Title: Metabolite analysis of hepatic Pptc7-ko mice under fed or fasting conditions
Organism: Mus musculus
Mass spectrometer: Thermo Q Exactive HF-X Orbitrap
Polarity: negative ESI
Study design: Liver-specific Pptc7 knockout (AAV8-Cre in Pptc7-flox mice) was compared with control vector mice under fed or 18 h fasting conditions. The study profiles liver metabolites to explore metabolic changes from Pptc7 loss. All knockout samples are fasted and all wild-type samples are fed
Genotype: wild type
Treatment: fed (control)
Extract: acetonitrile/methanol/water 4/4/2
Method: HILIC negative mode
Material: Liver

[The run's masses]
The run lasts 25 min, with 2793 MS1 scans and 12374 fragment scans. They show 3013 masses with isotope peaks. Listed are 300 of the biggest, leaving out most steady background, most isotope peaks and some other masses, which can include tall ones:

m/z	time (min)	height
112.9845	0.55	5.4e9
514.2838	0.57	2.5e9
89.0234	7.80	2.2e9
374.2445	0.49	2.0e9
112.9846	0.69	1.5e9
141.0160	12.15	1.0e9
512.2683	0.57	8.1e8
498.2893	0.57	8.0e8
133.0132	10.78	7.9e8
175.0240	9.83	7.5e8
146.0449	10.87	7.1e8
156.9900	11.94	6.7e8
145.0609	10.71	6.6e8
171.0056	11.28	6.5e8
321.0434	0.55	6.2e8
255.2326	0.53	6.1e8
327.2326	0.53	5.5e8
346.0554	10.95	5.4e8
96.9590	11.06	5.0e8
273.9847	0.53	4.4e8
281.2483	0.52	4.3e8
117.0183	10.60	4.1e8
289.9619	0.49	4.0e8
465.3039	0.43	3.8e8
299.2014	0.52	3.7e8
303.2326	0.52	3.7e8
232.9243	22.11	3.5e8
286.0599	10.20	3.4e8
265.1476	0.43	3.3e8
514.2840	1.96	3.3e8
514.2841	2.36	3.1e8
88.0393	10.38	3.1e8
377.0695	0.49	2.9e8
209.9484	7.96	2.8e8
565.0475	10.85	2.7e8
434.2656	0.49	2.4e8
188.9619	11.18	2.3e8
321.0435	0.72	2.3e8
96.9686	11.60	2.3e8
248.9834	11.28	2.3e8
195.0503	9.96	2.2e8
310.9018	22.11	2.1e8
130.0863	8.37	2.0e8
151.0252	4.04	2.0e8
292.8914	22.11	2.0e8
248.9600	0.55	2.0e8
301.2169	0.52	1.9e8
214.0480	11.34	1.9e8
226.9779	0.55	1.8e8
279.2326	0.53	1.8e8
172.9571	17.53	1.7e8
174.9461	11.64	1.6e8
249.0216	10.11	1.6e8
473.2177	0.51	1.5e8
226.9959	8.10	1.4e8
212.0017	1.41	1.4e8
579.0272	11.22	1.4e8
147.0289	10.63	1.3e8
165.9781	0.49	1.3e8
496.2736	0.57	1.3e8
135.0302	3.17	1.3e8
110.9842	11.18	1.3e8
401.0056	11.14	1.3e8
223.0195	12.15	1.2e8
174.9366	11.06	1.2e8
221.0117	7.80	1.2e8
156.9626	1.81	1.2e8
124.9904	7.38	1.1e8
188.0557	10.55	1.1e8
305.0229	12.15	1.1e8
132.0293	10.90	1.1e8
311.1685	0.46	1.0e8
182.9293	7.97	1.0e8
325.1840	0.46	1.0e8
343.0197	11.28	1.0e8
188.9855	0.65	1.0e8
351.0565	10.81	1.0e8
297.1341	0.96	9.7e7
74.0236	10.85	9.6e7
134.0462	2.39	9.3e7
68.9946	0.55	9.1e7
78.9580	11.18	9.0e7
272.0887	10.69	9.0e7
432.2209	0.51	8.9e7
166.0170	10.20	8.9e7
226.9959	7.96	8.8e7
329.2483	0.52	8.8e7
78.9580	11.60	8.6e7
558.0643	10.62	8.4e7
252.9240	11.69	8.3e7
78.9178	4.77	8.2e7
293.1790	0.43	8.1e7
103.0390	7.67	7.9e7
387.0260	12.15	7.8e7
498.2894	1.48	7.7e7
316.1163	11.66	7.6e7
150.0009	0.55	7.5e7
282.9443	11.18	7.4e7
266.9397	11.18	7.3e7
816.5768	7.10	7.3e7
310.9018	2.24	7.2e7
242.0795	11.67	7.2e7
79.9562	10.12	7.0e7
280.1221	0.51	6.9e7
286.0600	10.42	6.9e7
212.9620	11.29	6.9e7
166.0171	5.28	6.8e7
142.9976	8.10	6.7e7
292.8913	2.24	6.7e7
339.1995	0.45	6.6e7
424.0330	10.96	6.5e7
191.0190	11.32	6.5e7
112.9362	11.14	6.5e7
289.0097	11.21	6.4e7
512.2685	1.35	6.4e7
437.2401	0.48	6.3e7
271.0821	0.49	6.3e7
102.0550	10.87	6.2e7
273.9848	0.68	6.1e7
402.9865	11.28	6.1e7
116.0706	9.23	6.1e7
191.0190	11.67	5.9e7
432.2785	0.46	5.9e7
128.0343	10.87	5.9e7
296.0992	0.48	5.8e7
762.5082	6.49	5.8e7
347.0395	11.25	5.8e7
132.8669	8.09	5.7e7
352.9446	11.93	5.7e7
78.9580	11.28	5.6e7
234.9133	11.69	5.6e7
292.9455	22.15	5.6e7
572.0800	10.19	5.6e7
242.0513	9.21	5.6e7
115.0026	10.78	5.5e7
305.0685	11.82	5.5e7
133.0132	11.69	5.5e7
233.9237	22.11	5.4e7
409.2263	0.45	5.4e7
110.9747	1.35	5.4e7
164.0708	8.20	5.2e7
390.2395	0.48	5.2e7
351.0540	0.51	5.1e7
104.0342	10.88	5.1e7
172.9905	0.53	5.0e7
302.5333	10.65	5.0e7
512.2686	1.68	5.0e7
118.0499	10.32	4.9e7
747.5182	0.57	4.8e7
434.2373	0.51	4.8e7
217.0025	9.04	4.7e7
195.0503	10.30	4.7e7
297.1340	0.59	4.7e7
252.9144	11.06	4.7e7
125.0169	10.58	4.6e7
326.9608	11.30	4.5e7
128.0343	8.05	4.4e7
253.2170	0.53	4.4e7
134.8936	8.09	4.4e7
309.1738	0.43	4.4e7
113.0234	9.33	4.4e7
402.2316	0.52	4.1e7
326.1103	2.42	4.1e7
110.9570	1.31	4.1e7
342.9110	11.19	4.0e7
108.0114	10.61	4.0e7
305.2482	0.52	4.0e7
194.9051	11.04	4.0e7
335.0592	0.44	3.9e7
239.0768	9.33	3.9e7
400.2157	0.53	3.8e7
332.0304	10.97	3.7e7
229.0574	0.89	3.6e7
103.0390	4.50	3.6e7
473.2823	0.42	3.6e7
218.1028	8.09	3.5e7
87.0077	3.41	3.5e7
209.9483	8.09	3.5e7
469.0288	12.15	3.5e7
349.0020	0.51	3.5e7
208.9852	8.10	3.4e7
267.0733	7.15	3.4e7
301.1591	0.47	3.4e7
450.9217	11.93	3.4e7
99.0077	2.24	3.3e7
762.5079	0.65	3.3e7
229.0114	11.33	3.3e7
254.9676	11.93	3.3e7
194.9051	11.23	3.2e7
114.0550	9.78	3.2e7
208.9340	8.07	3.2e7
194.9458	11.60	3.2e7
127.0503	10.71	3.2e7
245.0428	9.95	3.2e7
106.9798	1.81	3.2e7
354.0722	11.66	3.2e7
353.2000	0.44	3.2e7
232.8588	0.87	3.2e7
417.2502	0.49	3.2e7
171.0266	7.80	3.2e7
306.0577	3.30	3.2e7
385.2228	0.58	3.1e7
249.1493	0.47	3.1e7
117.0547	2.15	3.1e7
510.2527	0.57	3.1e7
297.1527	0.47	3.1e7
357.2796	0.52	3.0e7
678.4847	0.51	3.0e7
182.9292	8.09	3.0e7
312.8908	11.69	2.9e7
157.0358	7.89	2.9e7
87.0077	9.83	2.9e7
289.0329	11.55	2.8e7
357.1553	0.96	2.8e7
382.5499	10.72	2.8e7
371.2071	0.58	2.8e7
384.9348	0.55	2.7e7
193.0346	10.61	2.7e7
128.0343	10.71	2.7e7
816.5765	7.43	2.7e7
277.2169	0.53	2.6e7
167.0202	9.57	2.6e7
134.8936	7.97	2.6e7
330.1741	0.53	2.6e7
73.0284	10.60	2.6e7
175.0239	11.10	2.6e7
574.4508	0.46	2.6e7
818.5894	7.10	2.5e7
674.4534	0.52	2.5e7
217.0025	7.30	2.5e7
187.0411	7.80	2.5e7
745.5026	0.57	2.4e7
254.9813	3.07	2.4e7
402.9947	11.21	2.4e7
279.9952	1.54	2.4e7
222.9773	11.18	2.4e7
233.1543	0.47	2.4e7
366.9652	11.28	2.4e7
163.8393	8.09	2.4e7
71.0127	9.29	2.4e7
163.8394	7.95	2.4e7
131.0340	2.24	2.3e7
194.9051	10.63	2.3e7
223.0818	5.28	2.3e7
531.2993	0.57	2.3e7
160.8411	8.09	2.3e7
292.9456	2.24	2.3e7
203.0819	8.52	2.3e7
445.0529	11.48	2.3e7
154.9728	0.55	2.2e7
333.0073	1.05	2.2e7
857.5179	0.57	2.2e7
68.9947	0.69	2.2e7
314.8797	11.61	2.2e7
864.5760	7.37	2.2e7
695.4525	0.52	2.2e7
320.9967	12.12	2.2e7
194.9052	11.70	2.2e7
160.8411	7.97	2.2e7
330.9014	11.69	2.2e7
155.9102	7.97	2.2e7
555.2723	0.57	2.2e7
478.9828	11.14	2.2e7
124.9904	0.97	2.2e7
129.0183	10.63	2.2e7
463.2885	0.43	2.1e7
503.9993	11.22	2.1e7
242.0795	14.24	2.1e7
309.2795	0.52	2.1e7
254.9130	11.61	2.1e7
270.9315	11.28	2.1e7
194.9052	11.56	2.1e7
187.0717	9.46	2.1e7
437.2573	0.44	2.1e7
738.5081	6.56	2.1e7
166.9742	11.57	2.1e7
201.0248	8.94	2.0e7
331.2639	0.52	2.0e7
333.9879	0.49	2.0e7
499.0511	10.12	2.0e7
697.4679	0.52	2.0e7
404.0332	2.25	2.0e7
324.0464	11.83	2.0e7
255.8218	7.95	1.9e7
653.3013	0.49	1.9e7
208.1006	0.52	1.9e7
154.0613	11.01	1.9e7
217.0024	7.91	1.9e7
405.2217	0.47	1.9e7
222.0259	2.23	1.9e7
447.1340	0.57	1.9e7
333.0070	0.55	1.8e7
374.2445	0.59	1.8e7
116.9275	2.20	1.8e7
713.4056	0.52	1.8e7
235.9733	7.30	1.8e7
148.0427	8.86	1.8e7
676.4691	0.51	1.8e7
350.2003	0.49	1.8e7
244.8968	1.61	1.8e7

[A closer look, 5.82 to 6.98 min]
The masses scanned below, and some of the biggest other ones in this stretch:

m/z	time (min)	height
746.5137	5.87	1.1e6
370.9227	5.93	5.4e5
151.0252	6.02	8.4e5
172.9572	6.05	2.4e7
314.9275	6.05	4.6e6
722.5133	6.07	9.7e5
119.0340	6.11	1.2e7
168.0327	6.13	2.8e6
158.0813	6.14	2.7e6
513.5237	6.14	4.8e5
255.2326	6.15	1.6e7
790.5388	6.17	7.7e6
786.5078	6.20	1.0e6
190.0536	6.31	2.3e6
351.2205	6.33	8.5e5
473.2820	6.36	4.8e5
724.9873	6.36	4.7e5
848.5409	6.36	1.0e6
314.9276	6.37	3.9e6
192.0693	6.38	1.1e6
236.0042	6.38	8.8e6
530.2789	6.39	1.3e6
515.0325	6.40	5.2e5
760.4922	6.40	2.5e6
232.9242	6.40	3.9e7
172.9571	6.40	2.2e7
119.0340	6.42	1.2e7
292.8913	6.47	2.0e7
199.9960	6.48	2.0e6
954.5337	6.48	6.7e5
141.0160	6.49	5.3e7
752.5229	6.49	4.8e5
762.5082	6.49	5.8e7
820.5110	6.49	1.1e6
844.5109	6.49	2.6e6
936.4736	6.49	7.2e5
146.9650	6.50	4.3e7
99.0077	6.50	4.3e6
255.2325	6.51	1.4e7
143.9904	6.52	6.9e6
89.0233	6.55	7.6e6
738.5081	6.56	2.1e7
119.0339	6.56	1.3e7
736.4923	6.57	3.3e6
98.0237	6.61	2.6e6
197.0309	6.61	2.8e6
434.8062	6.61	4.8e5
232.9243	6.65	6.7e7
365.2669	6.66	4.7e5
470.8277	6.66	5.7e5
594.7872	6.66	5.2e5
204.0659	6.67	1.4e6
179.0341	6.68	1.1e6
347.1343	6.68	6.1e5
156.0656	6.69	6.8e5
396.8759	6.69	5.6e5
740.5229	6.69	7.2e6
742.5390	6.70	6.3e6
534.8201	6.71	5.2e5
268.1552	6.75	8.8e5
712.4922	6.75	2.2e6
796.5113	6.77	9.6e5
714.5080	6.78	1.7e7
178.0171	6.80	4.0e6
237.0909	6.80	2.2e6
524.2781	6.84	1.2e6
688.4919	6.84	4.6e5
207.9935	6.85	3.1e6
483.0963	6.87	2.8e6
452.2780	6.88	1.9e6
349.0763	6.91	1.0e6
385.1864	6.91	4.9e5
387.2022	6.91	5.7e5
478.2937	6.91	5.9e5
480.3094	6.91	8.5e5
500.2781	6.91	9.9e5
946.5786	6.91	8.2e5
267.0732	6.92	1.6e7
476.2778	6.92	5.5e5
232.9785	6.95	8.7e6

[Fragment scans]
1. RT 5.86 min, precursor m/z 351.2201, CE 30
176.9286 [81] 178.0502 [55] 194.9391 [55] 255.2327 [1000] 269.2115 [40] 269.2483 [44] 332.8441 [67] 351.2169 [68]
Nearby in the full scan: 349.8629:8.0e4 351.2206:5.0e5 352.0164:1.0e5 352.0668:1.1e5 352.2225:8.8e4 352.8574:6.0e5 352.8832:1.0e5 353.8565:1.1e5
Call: Candidate ion formulas, none certain: C17H35O5S- 0.29.

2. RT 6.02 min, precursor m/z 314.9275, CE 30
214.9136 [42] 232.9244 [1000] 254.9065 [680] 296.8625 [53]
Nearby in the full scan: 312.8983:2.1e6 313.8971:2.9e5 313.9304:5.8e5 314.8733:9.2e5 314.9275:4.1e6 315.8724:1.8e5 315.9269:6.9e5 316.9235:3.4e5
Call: Reads as inorganic or metal-containing ion.

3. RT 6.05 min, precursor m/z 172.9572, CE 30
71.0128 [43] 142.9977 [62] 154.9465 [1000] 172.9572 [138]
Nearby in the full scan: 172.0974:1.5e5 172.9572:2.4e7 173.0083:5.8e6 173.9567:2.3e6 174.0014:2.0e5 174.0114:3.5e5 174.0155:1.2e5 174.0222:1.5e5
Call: Reads as inorganic or metal-containing ion.

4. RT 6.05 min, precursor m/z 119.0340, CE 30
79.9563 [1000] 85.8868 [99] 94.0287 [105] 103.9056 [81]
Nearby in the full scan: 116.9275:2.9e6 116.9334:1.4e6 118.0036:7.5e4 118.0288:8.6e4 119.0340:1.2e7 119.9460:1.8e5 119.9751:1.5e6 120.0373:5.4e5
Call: Ion formula probably C4H7O4-. This scan alone may not settle the call. Much of the strong signal is not assigned to this ion.

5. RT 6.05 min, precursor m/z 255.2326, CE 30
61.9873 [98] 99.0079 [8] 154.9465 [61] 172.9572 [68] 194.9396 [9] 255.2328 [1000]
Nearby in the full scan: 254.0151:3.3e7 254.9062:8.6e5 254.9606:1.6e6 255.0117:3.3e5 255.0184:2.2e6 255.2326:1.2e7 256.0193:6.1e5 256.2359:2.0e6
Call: Composition C16H31O2-; not identified further. This scan alone may not settle the call.

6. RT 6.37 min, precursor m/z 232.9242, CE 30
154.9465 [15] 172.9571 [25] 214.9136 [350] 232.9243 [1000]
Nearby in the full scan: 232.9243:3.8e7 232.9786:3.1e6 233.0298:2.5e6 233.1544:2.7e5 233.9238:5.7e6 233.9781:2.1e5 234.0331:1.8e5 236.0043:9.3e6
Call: Reads as inorganic or metal-containing ion.

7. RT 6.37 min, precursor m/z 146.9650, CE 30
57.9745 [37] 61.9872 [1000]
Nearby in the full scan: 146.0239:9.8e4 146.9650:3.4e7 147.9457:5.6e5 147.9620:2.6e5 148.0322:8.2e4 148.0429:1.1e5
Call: Reads as inorganic or metal-containing ion.

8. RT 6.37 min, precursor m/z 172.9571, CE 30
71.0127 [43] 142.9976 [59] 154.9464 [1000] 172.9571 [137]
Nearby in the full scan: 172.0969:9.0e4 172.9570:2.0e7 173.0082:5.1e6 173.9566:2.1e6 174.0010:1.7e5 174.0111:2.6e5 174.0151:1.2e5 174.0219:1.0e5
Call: Reads as inorganic or metal-containing ion.

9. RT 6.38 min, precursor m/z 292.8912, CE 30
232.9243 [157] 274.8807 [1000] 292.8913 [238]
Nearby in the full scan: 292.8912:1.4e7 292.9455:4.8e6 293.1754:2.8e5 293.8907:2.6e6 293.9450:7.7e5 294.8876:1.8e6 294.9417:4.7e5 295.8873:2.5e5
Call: Reads as inorganic or metal-containing ion. This scan alone may not settle the call.

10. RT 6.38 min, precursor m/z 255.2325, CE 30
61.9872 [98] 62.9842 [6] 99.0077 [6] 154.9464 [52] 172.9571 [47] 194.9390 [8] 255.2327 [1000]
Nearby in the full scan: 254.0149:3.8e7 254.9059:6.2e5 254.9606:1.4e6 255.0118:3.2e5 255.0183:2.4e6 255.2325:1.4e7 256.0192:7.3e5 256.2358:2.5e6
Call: Composition C16H31O2-; not identified further. This scan alone may not settle the call.

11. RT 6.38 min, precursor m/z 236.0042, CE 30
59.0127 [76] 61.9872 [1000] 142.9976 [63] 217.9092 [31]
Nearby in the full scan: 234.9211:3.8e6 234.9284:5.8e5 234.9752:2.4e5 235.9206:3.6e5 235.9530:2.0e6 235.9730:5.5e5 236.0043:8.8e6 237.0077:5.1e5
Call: Candidate ion formulas, none certain: C6H6NO9- 0.76; C7H10NO4S2- 0.23. If C6H6NO9-: peaks explained: 142.9976 C5H3O5-, 59.0127 C2H3O2-.

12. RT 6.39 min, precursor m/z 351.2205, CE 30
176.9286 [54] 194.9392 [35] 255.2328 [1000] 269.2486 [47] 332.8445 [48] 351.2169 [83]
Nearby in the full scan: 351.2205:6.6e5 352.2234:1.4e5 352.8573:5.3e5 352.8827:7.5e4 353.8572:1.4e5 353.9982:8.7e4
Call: Candidate ion formulas, none certain: C17H35O5S- 0.35.

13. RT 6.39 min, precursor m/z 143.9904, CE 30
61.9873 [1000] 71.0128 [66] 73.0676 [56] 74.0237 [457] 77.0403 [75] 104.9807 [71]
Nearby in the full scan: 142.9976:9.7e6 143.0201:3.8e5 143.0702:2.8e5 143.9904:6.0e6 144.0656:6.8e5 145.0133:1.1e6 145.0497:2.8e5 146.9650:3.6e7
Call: Unknown.

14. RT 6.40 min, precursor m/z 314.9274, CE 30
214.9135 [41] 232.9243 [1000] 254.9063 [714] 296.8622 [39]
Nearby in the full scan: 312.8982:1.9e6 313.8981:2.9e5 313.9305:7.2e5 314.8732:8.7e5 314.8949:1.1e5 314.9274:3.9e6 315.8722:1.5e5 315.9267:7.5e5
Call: Reads as inorganic or metal-containing ion.

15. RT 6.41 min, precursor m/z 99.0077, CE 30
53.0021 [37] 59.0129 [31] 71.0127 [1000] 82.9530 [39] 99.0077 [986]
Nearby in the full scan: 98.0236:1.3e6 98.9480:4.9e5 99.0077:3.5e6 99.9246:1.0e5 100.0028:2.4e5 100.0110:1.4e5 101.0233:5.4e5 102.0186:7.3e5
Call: Losses from the precursor: CO to 71.0127.

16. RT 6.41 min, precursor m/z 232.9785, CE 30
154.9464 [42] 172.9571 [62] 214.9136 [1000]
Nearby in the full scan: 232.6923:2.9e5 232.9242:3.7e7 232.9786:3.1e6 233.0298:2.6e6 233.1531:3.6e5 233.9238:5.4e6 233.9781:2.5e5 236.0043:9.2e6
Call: Reads as inorganic or metal-containing ion. The spectrum may be mixed.

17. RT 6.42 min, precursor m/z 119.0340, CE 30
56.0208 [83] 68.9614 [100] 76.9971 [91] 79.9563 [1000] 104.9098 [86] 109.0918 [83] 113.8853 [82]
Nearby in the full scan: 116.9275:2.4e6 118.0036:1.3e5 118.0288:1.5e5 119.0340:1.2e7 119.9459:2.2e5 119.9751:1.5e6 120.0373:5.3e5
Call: Ion formula probably C4H7O4-. This scan alone may not settle the call. Much of the strong signal is not assigned to this ion.

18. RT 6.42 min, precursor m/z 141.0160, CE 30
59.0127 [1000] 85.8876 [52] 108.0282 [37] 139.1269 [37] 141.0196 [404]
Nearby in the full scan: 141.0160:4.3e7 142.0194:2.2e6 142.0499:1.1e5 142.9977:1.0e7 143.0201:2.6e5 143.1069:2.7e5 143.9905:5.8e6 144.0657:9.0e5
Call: Ion formula probably C4H6NaO4-. Another ion of the same compound would help confirm this.
Annotated peaks: m/z 59.0127 C2H3O2-

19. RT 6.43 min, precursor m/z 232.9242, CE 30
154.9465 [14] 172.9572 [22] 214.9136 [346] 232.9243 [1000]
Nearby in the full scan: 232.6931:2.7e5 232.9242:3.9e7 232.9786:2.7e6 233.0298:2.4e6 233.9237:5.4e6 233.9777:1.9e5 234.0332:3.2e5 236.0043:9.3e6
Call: Reads as inorganic or metal-containing ion.

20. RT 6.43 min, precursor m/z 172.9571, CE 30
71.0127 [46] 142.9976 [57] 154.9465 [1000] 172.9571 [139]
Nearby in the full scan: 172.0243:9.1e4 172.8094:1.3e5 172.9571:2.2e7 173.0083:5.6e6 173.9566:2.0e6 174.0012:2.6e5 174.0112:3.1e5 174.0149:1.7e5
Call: Reads as inorganic or metal-containing ion.

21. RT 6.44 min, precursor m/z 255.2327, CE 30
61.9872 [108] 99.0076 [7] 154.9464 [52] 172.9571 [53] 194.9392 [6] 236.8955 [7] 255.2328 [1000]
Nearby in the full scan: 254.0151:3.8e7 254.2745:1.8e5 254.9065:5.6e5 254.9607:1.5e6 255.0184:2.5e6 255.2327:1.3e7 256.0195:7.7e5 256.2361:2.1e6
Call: Composition C16H31O2-; not identified further. This scan alone may not settle the call.

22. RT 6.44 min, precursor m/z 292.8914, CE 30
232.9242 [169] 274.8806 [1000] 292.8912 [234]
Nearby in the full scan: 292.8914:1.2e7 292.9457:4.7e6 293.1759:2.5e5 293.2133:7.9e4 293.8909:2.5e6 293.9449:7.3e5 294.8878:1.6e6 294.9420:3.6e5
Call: Reads as inorganic or metal-containing ion. This scan alone may not settle the call.

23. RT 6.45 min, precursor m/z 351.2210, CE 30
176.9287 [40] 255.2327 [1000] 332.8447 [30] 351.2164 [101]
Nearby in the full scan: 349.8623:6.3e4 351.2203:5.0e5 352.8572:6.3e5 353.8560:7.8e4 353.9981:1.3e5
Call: Candidate ion formulas, none certain: C17H35O5S- 0.42.

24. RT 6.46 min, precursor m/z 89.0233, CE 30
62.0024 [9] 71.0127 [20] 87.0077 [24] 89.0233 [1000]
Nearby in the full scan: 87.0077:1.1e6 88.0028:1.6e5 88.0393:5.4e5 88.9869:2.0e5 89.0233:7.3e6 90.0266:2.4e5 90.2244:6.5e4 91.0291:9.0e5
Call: Likely formula C3H6O3 ([M-H]-, ion C3H5O3-).

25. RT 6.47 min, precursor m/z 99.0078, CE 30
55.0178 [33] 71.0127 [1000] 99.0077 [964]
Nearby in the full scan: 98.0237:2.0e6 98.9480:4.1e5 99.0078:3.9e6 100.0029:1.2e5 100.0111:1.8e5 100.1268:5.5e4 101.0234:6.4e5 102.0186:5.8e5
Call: Likely formula C4H4O3 ([M-H]-, ion C4H3O3-).
Annotated peaks: m/z 71.0127 C3H3O2-; m/z 99.0077 C4H3O3- (precursor)
Chance of each structure for C4H4O3 [M-H]-: 2-(hydroxymethylidene)propanedial, O=CC(C=O)=CO (0.17); something else (0.83)

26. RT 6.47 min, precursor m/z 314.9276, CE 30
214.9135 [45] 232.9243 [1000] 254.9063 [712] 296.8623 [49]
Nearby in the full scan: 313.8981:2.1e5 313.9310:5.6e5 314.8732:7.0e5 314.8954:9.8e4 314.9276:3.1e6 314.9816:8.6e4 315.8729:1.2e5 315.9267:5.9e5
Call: Reads as inorganic or metal-containing ion.

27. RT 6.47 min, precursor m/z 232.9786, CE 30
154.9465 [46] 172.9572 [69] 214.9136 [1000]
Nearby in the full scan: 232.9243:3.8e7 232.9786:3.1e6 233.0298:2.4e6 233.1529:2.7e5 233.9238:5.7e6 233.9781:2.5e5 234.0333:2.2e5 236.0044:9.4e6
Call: Reads as inorganic or metal-containing ion. The spectrum may be mixed.

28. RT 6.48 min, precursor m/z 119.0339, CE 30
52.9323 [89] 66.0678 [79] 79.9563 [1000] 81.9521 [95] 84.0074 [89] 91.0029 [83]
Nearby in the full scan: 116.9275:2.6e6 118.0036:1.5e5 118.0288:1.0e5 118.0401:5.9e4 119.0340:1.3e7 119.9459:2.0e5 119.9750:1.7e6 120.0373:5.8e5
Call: Ion formula probably C4H7O4-. This scan alone may not settle the call. Much of the strong signal is not assigned to this ion.

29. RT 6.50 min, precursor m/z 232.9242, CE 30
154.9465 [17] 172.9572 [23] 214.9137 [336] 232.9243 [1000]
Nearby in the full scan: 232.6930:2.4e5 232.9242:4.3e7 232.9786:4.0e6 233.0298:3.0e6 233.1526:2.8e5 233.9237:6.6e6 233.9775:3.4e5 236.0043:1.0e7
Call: Reads as inorganic or metal-containing ion.

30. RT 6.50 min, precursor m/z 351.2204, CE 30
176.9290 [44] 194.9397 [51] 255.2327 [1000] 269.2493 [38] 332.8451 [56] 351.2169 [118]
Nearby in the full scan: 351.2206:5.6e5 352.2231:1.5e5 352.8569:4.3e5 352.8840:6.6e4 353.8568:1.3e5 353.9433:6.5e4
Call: Candidate ion formulas, none certain: C17H35O5S- 0.21.

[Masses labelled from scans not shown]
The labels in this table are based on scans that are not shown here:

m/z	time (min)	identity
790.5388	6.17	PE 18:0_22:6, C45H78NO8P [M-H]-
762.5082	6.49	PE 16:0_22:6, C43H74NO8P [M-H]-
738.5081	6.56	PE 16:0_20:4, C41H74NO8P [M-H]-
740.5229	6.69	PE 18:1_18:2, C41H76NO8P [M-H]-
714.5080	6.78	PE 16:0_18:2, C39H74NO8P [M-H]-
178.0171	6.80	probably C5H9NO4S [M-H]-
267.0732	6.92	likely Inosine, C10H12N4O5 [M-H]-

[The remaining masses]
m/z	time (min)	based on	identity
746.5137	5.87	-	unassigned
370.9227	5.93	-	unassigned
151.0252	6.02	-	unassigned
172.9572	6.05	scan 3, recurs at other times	probably an inorganic or metal-containing ion (perhaps background, or a peak's tail)
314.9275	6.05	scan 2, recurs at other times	probably an inorganic or metal-containing ion (perhaps background, or a peak's tail)
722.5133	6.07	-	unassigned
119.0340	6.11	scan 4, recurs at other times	tentatively C4H7O4- (the spectrum may be mixed) (perhaps background, or a peak's tail)
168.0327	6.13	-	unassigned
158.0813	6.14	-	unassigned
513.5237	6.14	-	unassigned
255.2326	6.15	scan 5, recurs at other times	probably C16H31O2- (perhaps background, or a peak's tail)
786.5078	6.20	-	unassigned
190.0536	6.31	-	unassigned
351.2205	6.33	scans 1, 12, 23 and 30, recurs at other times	unassigned (perhaps background, or a peak's tail)
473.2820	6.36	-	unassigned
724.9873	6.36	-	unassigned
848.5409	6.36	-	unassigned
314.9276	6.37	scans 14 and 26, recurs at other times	probably an inorganic or metal-containing ion (perhaps background, or a peak's tail)
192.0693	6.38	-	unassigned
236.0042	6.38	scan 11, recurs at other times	unassigned (perhaps background, or a peak's tail)
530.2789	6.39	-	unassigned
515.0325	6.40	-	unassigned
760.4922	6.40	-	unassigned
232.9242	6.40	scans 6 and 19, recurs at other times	probably an inorganic or metal-containing ion (perhaps background, or a peak's tail)
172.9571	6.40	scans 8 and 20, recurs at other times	probably an inorganic or metal-containing ion (perhaps background, or a peak's tail)
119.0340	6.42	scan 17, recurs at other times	tentatively C4H7O4- (the spectrum may be mixed) (perhaps background, or a peak's tail)
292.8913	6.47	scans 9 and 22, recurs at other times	probably an inorganic or metal-containing ion (perhaps background, or a peak's tail)
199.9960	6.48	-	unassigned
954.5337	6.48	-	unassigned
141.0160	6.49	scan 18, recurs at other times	tentatively C4H6NaO4- (perhaps background, or a peak's tail)
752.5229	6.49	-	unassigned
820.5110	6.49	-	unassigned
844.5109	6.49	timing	probably [M-H+CH3COONa]- of the molecule that gives 762.5082 (PE 16:0_22:6)
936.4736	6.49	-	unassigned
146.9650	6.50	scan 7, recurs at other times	probably an inorganic or metal-containing ion (perhaps background, or a peak's tail)
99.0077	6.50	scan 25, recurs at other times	probably C4H4O3 [M-H]- (perhaps background, or a peak's tail)
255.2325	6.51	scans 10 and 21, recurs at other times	probably C16H31O2- (perhaps background, or a peak's tail)
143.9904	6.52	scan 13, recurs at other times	unassigned (perhaps background, or a peak's tail)
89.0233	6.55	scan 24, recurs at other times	probably C3H6O3 [M-H]- (perhaps background, or a peak's tail)
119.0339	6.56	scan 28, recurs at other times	tentatively C4H7O4- (the spectrum may be mixed) (perhaps background, or a peak's tail)
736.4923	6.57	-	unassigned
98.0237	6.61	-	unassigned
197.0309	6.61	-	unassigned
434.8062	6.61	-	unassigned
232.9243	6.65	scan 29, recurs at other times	probably an inorganic or metal-containing ion (perhaps background, or a peak's tail)
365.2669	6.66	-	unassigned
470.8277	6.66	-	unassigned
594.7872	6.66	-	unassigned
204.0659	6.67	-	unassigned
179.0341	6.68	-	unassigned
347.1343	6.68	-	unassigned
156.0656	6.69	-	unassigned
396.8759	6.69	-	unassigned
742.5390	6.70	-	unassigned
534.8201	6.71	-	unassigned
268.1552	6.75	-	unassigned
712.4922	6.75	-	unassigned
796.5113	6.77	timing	probably [M-H+CH3COONa]- of the molecule that gives 714.5080 (PE 16:0_18:2)
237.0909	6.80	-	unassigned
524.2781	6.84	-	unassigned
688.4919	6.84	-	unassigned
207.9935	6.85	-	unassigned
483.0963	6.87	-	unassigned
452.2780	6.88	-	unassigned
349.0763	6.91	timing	probably [M-H+CH3COONa]- of the molecule that gives 267.0732 (likely Inosine)
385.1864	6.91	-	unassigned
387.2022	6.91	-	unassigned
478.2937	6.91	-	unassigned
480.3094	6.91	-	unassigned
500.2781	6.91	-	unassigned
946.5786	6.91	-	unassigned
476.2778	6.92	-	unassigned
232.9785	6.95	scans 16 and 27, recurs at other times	probably an inorganic or metal-containing ion (perhaps background, or a peak's tail)

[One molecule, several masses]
- At 6.49 min, 2 masses probably come from one molecule, PE 16:0_22:6 (C43H74NO8P): 762.5082 [M-H]- and 844.5109 [M-H+CH3COONa]-.
- At 6.78 min, 2 masses probably come from one molecule, PE 16:0_18:2 (C39H74NO8P): 714.5080 [M-H]- and 796.5113 [M-H+CH3COONa]-.
- At 6.92 min, 2 masses probably come from one molecule, likely Inosine (C10H12N4O5): 267.0732 [M-H]- and 349.0763 [M-H+CH3COONa]-.